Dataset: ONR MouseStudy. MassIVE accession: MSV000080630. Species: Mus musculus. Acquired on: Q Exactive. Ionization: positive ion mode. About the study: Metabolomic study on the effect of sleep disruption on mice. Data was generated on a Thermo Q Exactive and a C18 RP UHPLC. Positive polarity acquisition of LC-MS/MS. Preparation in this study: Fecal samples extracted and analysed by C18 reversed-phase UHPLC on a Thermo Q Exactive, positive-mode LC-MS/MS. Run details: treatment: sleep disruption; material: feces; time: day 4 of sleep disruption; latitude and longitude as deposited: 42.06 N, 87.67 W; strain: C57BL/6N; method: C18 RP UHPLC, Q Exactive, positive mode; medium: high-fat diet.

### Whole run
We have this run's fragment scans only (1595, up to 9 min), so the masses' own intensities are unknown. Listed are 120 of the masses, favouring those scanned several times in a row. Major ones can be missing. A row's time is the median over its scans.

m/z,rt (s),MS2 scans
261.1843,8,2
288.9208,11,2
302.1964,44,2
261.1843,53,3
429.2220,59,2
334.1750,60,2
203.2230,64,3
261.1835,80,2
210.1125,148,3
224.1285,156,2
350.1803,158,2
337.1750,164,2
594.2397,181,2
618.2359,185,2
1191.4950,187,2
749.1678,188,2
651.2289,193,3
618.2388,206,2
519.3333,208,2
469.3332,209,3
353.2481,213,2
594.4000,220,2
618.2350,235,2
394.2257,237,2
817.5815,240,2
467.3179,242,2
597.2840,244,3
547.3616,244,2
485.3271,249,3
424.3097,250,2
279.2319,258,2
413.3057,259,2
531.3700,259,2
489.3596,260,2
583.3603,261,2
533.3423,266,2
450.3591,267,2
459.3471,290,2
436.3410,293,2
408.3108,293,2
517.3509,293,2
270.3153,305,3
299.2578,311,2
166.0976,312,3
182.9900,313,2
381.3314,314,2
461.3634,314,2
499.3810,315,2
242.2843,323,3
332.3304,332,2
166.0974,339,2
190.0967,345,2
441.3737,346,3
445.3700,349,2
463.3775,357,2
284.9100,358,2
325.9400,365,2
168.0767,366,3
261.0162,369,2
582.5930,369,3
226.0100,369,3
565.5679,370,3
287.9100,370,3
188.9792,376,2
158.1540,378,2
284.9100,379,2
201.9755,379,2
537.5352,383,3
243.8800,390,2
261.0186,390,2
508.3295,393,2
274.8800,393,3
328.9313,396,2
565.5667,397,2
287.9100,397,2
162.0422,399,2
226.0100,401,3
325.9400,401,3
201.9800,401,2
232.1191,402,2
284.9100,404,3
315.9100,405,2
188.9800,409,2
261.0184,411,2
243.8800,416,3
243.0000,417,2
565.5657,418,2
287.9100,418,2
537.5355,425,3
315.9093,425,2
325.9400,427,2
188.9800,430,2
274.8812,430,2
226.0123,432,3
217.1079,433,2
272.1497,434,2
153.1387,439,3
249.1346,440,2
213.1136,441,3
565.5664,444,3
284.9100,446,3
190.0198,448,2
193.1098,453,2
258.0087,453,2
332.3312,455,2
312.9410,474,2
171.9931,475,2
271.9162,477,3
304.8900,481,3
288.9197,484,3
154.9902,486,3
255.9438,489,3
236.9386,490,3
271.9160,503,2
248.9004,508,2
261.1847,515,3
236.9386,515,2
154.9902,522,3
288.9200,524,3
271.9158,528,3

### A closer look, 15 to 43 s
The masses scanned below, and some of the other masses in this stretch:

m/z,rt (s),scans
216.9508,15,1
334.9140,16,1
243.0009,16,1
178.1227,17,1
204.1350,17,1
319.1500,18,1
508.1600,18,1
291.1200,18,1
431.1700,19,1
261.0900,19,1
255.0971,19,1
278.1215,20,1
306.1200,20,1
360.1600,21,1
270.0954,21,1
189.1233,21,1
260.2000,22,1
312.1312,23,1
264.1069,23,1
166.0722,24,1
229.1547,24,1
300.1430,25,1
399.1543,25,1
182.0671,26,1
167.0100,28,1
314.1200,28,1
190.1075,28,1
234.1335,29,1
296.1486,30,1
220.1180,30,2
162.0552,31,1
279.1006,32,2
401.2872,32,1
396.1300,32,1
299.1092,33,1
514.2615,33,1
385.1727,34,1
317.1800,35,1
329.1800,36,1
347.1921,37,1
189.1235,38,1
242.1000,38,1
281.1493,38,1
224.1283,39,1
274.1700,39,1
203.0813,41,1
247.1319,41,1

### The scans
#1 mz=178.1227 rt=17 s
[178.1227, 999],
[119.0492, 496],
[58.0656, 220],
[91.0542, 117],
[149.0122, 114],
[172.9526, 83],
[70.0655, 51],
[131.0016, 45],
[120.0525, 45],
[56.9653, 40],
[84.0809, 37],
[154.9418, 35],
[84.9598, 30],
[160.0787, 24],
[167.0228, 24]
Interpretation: The ion is C11H16NO+. Confidence 1.00.
Ranked candidates for C11H16NO [M]+: (3-formylphenyl)methyl-trimethylazanium, C[N+](C)(C)Cc1cccc(C=O)c1 (0.34); (2-formylphenyl)methyl-trimethylazanium, C[N+](C)(C)Cc1ccccc1C=O (0.27); trimethyl(phenacyl)azanium, C[N+](C)(C)CC(=O)c1ccccc1 (0.16); (4-formylphenyl)methyl-trimethylazanium, C[N+](C)(C)Cc1ccc(C=O)cc1 (0.04); something else (0.19)
Annotated peaks: 178.1227 C11H16NO+ (precursor); 119.0492 C8H7O+ loss of C3H9N; 91.0542 C7H7+ loss of C4H9NO; 84.0809 C5H10N+ loss of C6H6O; 70.0655 C4H8N+ loss of C7H8O; 58.0656 C3H8N+ loss of C8H8O

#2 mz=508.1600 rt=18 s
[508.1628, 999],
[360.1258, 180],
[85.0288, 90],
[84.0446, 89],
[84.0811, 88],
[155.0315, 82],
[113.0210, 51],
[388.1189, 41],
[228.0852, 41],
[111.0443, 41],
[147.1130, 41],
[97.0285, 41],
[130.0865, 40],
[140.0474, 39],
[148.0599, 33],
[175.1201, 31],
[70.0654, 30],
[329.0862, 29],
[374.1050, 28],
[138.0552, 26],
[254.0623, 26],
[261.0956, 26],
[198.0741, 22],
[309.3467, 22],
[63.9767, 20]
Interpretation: The ion is C18H31NNaO14+. This ion alone may not settle the call. Confidence 0.92.
Annotated peaks: 508.1628 C18H31NNaO14+ (precursor); 388.1189 C14H23NNaO10+ loss of C4H8O4; 374.1050 C13H21NNaO10+ loss of C5H10O4; 360.1258 C13H23NNaO9+ loss of C5H8O5; 329.0862 C12H18NaO9+ loss of C6H13NO5; 198.0741 C7H13NNaO4+; 155.0315 C5H8NaO4+; 148.0599 C5H10NO4+; 138.0552 C7H8NO2+; 130.0865 C6H12NO2+; 113.0210 C3H6NaO3+; 111.0443 C6H7O2+; 97.0285 C5H5O2+; 85.0288 C4H5O2+; 84.0811 C5H10N+; 84.0446 C4H6NO+; 70.0654 C4H8N+

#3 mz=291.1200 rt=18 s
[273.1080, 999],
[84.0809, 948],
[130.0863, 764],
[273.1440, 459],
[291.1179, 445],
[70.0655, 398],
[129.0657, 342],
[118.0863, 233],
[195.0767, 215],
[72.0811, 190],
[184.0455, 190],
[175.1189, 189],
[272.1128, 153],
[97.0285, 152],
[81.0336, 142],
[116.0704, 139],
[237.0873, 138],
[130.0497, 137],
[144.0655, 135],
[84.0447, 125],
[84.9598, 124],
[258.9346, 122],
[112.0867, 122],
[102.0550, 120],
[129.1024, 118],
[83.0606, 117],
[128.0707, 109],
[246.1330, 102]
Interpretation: Best ion formula, uncertain: C11H19N2O7+. This spectrum alone may not be enough to confirm it. Confidence 0.53.
Ranked candidates for C11H18N2O7 [M+H]+: N-succinyl-LL-2,6-diaminopimelic acid, NC(CCCC(NC(=O)CCC(=O)O)C(=O)O)C(=O)O (0.30); something else (0.70)
Annotated peaks: 291.1179 C11H19N2O7+ (precursor); 273.1080 C11H17N2O6+ loss of H2O; 237.0873 C11H13N2O4+ loss of 3 H2O; 195.0767 C9H11N2O3+; 184.0455 C4H10NO7+ loss of C7H9N; 144.0655 C6H10NO3+ loss of C5H9NO4; 130.0863 C6H12NO2+ loss of C5H7NO5; 130.0497 C5H8NO3+ loss of C6H11NO4; 129.1024 C6H13N2O+ loss of C5H6O6; 129.0657 C5H9N2O2+ loss of C6H10O5; 128.0707 C6H10NO2+ loss of C5H9NO5; 118.0863 C5H12NO2+ loss of C6H7NO5; 116.0704 C5H10NO2+ loss of C6H9NO5; 102.0550 C4H8NO2+ loss of C7H11NO5; 97.0285 C5H5O2+ loss of C6H14N2O5; 84.0809 C5H10N+; 84.0447 C4H6NO+; 83.0606 C4H7N2+; 81.0336 C5H5O+; 72.0811 C4H10N+; 70.0655 C4H8N+

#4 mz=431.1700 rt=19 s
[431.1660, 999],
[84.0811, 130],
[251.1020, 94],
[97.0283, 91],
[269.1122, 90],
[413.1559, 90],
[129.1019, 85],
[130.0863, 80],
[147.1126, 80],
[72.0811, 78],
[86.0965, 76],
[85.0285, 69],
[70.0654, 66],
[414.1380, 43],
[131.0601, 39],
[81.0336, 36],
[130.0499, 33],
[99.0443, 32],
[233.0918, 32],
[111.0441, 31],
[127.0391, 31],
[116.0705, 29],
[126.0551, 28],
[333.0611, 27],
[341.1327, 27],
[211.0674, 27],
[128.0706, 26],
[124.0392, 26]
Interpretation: Small ions: 131.0601 C8H7N2+, 130.0499 C5H8NO3+, 116.0705 C5H10NO2+, 86.0965 C5H12N+, 85.0285 C4H5O2+, 84.0811 C5H10N+, 72.0811 C4H10N+, 70.0654 C4H8N+. No confident formula. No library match.

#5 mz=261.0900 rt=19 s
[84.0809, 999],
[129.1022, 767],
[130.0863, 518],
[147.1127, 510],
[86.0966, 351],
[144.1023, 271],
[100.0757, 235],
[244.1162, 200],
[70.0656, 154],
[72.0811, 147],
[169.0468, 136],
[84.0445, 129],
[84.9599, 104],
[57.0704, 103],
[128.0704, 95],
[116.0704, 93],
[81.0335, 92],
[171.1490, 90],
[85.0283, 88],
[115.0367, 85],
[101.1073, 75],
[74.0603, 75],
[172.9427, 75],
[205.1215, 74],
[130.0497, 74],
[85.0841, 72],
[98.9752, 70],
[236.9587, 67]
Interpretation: Formula candidates: C10H17N2O4S+ 0.59. Top candidate: [M+H]+ of C10H16N2O4S. If C10H17N2O4S+: peaks explained: 147.1127 C6H15N2O2+, 144.1023 C7H14NO2+, 130.0863 C6H12NO2+, 130.0497 C5H8NO3+, 129.1022 C6H13N2O+, 128.0704 C6H10NO2+, 116.0704 C5H10NO2+, 101.1073 C5H13N2+, 100.0757 C5H10NO+, 98.9752 H3O4S+, 86.0966 C5H12N+, 85.0283 C4H5O2+, 84.0809 C5H10N+, 84.0445 C4H6NO+, 81.0335 C5H5O+, 74.0603 C3H8NO+, 72.0811 C4H10N+, 70.0656 C4H8N+, 57.0704 C4H9+. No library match.

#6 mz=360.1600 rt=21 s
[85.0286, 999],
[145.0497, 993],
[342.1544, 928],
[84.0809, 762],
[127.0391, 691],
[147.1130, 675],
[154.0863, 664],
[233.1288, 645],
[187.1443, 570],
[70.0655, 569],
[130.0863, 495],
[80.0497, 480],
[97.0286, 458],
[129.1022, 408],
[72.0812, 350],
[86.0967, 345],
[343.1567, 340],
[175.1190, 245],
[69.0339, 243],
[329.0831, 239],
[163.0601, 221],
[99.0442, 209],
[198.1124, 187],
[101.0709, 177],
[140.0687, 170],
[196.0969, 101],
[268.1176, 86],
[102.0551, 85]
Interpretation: Small ions: 102.0551 C4H8NO2+, 101.0709 C4H9N2O+, 86.0967 C5H12N+, 85.0286 C4H5O2+, 84.0809 C5H10N+, 80.0497 C5H6N+, 72.0812 C4H10N+, 70.0655 C4H8N+. No confident formula. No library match.

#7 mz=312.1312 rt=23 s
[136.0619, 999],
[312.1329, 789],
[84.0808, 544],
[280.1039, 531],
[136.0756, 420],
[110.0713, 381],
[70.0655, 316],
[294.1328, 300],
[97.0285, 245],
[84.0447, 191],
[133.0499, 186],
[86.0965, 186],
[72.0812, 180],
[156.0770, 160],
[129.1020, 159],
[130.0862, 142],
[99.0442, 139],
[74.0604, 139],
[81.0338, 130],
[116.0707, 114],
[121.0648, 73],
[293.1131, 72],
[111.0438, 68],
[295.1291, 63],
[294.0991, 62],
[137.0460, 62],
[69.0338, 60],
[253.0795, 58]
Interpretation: Precursor loses CH4O to 280.1039. Small ions: 116.0707 C5H10NO2+, 86.0965 C5H12N+, 84.0808 C5H10N+, 84.0447 C4H6NO+, 74.0604 C3H8NO+, 72.0812 C4H10N+, 70.0655 C4H8N+. No confident formula. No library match.

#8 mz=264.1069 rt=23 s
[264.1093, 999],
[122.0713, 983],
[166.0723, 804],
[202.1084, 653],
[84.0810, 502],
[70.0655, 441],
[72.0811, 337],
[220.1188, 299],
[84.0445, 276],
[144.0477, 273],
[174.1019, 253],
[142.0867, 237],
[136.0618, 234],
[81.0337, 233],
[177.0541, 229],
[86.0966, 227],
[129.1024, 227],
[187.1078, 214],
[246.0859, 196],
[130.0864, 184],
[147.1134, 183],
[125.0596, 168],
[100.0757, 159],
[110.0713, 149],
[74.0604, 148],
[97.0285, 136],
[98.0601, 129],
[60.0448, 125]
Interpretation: Precursor loses CO2 to 220.1188, C6H12O6 to 84.0445. Small ions: 86.0966 C5H12N+, 84.0810 C5H10N+, 84.0445 C4H6NO+, 74.0604 C3H8NO+, 72.0811 C4H10N+, 70.0655 C4H8N+, 60.0448 C2H6NO+. No confident formula. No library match.

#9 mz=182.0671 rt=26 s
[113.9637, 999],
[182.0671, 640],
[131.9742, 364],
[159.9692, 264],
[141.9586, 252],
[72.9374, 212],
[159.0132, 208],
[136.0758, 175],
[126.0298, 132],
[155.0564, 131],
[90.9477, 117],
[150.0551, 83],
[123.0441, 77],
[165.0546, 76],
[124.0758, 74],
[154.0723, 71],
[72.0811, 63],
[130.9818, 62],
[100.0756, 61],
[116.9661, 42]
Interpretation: Best ion formula, uncertain: C6H8N5O2+. This spectrum alone may not be enough to confirm it. Much of the strong signal is not assigned to this ion.

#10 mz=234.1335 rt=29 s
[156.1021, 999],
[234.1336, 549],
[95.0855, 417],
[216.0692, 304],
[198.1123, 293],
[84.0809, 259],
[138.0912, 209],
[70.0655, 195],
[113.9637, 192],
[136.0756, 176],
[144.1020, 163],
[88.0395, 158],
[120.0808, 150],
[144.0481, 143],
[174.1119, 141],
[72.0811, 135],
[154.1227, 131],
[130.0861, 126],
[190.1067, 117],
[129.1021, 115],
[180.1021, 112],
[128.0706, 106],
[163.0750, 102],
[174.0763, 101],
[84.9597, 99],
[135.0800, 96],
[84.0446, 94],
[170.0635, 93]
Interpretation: C10H20NO5+; most likely C10H19NO5 as [M+H]+. No structure assigned. Confidence 0.90.
Annotated peaks: 234.1336 C10H20NO5+ (precursor); 198.1123 C10H16NO3+ loss of 2 H2O; 190.1067 C8H16NO4+ loss of C2H4O; 180.1021 C10H14NO2+ loss of 3 H2O; 174.1119 C8H16NO3+ loss of C2H4O2; 174.0763 C7H12NO4+ loss of C3H8O; 163.0750 C10H11O2+; 156.1021 C8H14NO2+ loss of C2H6O3; 154.1227 C9H16NO+ loss of CH4O4; 144.1020 C7H14NO2+ loss of C3H6O3; 138.0912 C8H12NO+; 136.0756 C8H10NO+; 135.0800 C9H11O+; 130.0861 C6H12NO2+ loss of C4H8O3; 128.0706 C6H10NO2+ loss of C4H10O3; 120.0808 C8H10N+; 95.0855 C7H11+ loss of C3H9NO5; 88.0395 C3H6NO2+ loss of C7H14O3; 84.0809 C5H10N+ loss of C5H10O5; 84.0446 C4H6NO+ loss of C6H14O4; 72.0811 C4H10N+ loss of C6H10O5; 70.0655 C4H8N+ loss of C6H12O5

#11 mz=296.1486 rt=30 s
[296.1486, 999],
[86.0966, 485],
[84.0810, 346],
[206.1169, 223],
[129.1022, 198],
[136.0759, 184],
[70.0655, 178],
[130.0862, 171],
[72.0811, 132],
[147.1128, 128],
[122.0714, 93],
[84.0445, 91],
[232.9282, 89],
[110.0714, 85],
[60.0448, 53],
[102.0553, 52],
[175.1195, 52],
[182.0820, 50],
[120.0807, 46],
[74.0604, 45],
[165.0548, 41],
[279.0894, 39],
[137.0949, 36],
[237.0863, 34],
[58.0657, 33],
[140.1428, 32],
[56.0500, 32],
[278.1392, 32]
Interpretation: Best ion formula, uncertain: C15H22NO5+. Confidence 0.79.
Ranked candidates for C15H21NO5 [M+H]+: CCCN(CCCOc1ccc2c(c1)OCO2)CC(=O)O (0.07); CCN(CC)CC(=O)OCC(=O)c1ccc(O)c(OC)c1 (0.05); something else (0.88)
Annotated peaks: 296.1486 C15H22NO5+ (precursor); 278.1392 C15H20NO4+ loss of H2O; 206.1169 C12H16NO2+ loss of C3H6O3; 182.0820 C9H12NO3+ loss of C6H10O2; 165.0548 C9H9O3+ loss of C6H13NO2; 140.1428 C9H18N+ loss of C6H4O5; 137.0949 C9H13O+ loss of C6H9NO4; 136.0759 C8H10NO+ loss of C7H12O4; 130.0862 C6H12NO2+ loss of C9H10O3; 120.0807 C8H10N+ loss of C7H12O5; 102.0553 C4H8NO2+ loss of C11H14O3; 86.0966 C5H12N+; 84.0810 C5H10N+; 84.0445 C4H6NO+; 74.0604 C3H8NO+; 72.0811 C4H10N+; 70.0655 C4H8N+; 60.0448 C2H6NO+; 58.0657 C3H8N+; 56.0500 C3H6N+

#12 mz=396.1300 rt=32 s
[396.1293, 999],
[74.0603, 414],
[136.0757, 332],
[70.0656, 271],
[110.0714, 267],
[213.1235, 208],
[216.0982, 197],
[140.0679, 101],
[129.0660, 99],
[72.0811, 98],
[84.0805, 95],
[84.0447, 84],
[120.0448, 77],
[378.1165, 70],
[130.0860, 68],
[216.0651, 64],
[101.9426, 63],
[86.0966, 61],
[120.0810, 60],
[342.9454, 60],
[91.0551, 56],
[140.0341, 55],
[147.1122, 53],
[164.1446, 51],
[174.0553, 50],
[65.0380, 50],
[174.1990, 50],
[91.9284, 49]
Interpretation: Precursor loses C6H12O6 to 216.0651. Small ions: 164.1446 C11H18N+, 147.1122 C6H15N2O2+, 140.0341 C6H6NO3+, 120.0810 C8H10N+, 91.0551 C7H7+, 86.0966 C5H12N+, 84.0805 C5H10N+, 84.0447 C4H6NO+, 74.0603 C3H8NO+, 72.0811 C4H10N+, 70.0656 C4H8N+. Formula candidates: C19H18N5O5+ 0.40. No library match.

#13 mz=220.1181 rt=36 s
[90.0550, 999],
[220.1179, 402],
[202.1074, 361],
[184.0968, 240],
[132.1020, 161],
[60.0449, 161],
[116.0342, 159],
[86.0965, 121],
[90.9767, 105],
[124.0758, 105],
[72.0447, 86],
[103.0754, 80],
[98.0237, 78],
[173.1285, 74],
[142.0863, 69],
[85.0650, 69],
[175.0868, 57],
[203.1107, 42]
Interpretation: Level 2: pantothenic acid | C9H17NO5 | [M+H]+ | CC(C)(CO)C(O)C(=O)NCCC(=O)O Stereochemistry is not determined. (Organooxygen compounds).
Annotated peaks: 220.1179 C9H18NO5+ (precursor); 202.1074 C9H16NO4+ loss of H2O; 184.0968 C9H14NO3+ loss of 2 H2O; 142.0863 C7H12NO2+ loss of C2H6O3; 124.0758 C7H10NO+; 116.0342 C4H6NO3+ (piece *C(=O)NCCC(=O)O); 103.0754 C5H11O2+ (piece *C(O)C(C)(C)CO); 98.0237 C4H4NO2+; 90.0550 C3H8NO2+ loss of C6H10O3; 86.0965 C5H12N+ loss of C4H6O5; 85.0650 C5H9O+ loss of C4H9NO4; 72.0447 C3H6NO+ loss of C6H12O4

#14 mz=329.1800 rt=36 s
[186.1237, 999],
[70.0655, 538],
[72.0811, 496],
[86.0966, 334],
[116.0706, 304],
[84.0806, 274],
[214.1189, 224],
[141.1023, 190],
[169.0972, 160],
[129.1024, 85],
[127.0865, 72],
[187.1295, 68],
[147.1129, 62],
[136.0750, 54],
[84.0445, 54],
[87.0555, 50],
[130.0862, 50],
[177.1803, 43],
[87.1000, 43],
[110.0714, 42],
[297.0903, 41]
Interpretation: Tentatively Asn-Val-Pro, CC(C)C(NC(=O)C(N)CC(N)=O)C(=O)N1CCCC1C(=O)O or a related isomer (C14H24N4O5, [M+H]+). Confidence 0.58. Class: Carboxylic acids and derivatives.
Annotated peaks: 214.1189 C9H16N3O3+ loss of C5H9NO2; 186.1237 C8H16N3O2+ loss of C6H9NO3; 169.0972 C8H13N2O2+ loss of C6H12N2O3; 147.1129 C6H15N2O2+ loss of C8H10N2O3; 141.1023 C7H13N2O+ loss of C7H12N2O4; 136.0750 C8H10NO+ loss of C6H15N3O4; 130.0862 C6H12NO2+ loss of C8H13N3O3; 129.1024 C6H13N2O+; 127.0865 C6H11N2O+; 116.0706 C5H10NO2+; 110.0714 C5H8N3+; 87.0555 C3H7N2O+; 86.0966 C5H12N+; 84.0806 C5H10N+; 84.0445 C4H6NO+; 72.0811 C4H10N+; 70.0655 C4H8N+

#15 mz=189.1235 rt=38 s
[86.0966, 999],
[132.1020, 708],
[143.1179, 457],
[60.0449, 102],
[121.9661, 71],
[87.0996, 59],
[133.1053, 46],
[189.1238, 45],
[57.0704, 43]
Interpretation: C8H17N2O3+; most likely C8H16N2O3 as [M+H]+. No structure assigned. Confidence 0.95. Class: Carboxylic acids and derivatives.
Ranked candidates for C8H16N2O3 [M+H]+: Gly-Ile, CCC(C)C(NC(=O)CN)C(=O)O (0.15); Gly-Leu, CC(C)CC(NC(=O)CN)C(=O)O (0.12); something else (0.73)
Annotated peaks: 189.1238 C8H17N2O3+ (precursor); 143.1179 C7H15N2O+ loss of CH2O2; 132.1020 C6H14NO2+ loss of C2H3NO; 86.0966 C5H12N+ loss of C3H5NO3; 60.0449 C2H6NO+ loss of C6H11NO2; 57.0704 C4H9+ loss of C4H8N2O3

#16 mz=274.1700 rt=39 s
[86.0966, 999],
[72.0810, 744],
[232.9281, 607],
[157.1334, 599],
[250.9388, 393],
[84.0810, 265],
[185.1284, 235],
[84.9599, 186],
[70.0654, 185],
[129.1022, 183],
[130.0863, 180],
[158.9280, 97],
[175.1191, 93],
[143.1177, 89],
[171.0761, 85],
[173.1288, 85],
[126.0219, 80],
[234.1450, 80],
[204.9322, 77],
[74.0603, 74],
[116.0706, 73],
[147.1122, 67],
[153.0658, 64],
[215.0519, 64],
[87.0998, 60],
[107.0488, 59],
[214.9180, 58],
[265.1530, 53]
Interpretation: Small ions: 86.0966 C5H12N+, 84.0810 C5H10N+, 74.0603 C3H8NO+, 72.0810 C4H10N+, 70.0654 C4H8N+. No confident formula. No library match.

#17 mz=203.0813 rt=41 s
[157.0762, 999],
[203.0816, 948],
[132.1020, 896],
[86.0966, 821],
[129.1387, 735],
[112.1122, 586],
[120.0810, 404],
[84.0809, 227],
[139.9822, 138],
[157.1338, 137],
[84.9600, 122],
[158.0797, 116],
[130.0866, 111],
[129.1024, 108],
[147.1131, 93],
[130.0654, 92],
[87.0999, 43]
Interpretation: Best ion formula, uncertain: C11H11N2O2+. A better scan would help confirm this. Much of the strong signal is not assigned to this ion.

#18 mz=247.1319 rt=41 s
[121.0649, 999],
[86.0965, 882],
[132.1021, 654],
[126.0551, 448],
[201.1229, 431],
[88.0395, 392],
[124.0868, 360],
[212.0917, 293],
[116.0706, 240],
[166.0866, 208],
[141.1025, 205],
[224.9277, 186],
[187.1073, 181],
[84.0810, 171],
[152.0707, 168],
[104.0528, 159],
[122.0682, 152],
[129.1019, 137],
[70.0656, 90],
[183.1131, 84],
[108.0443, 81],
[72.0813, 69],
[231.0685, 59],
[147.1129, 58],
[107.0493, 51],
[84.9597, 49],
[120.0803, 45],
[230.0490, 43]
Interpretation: Small ions: 86.0965 C5H12N+, 84.0810 C5H10N+, 72.0813 C4H10N+, 70.0656 C4H8N+. No confident formula. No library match.

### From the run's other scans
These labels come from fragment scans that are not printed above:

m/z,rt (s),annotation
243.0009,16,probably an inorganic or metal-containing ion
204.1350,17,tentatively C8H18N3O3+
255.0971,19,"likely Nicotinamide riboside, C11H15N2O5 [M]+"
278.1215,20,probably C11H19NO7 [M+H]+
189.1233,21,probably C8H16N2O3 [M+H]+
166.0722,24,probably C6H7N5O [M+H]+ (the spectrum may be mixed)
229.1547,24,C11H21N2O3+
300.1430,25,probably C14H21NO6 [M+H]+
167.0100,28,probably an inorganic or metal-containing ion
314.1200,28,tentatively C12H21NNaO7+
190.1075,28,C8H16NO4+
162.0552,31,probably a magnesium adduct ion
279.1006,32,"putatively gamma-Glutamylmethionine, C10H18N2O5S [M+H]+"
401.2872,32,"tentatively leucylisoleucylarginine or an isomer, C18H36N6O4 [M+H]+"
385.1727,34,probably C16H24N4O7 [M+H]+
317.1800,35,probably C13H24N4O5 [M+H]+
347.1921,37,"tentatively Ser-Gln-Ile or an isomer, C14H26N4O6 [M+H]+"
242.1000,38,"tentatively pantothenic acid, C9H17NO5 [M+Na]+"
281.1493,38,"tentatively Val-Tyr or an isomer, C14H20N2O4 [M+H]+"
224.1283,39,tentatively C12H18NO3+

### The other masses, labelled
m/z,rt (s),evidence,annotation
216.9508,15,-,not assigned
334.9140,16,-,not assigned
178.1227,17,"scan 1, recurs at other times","C11H16NO+ (perhaps background, or a peak's tail)"
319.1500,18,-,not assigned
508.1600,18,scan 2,probably C18H31NNaO14+
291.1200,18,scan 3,tentatively C11H19N2O7+
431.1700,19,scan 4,not assigned
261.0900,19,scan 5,not assigned
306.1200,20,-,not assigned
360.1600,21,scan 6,not assigned
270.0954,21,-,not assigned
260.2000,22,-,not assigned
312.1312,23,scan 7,not assigned
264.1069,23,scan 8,not assigned
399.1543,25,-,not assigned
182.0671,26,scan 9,tentatively C6H8N5O2+ (the spectrum may be mixed)
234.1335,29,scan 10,probably C10H19NO5 [M+H]+
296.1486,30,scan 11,tentatively C15H22NO5+
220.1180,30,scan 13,"putatively pantothenic acid, C9H17NO5 [M+H]+"
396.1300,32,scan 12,not assigned
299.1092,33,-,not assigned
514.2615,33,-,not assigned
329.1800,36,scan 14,"tentatively Asn-Val-Pro or an isomer, C14H24N4O5 [M+H]+"
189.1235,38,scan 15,probably C8H16N2O3 [M+H]+
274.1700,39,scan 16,not assigned
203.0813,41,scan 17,tentatively C11H11N2O2+ (the spectrum may be mixed)
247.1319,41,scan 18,not assigned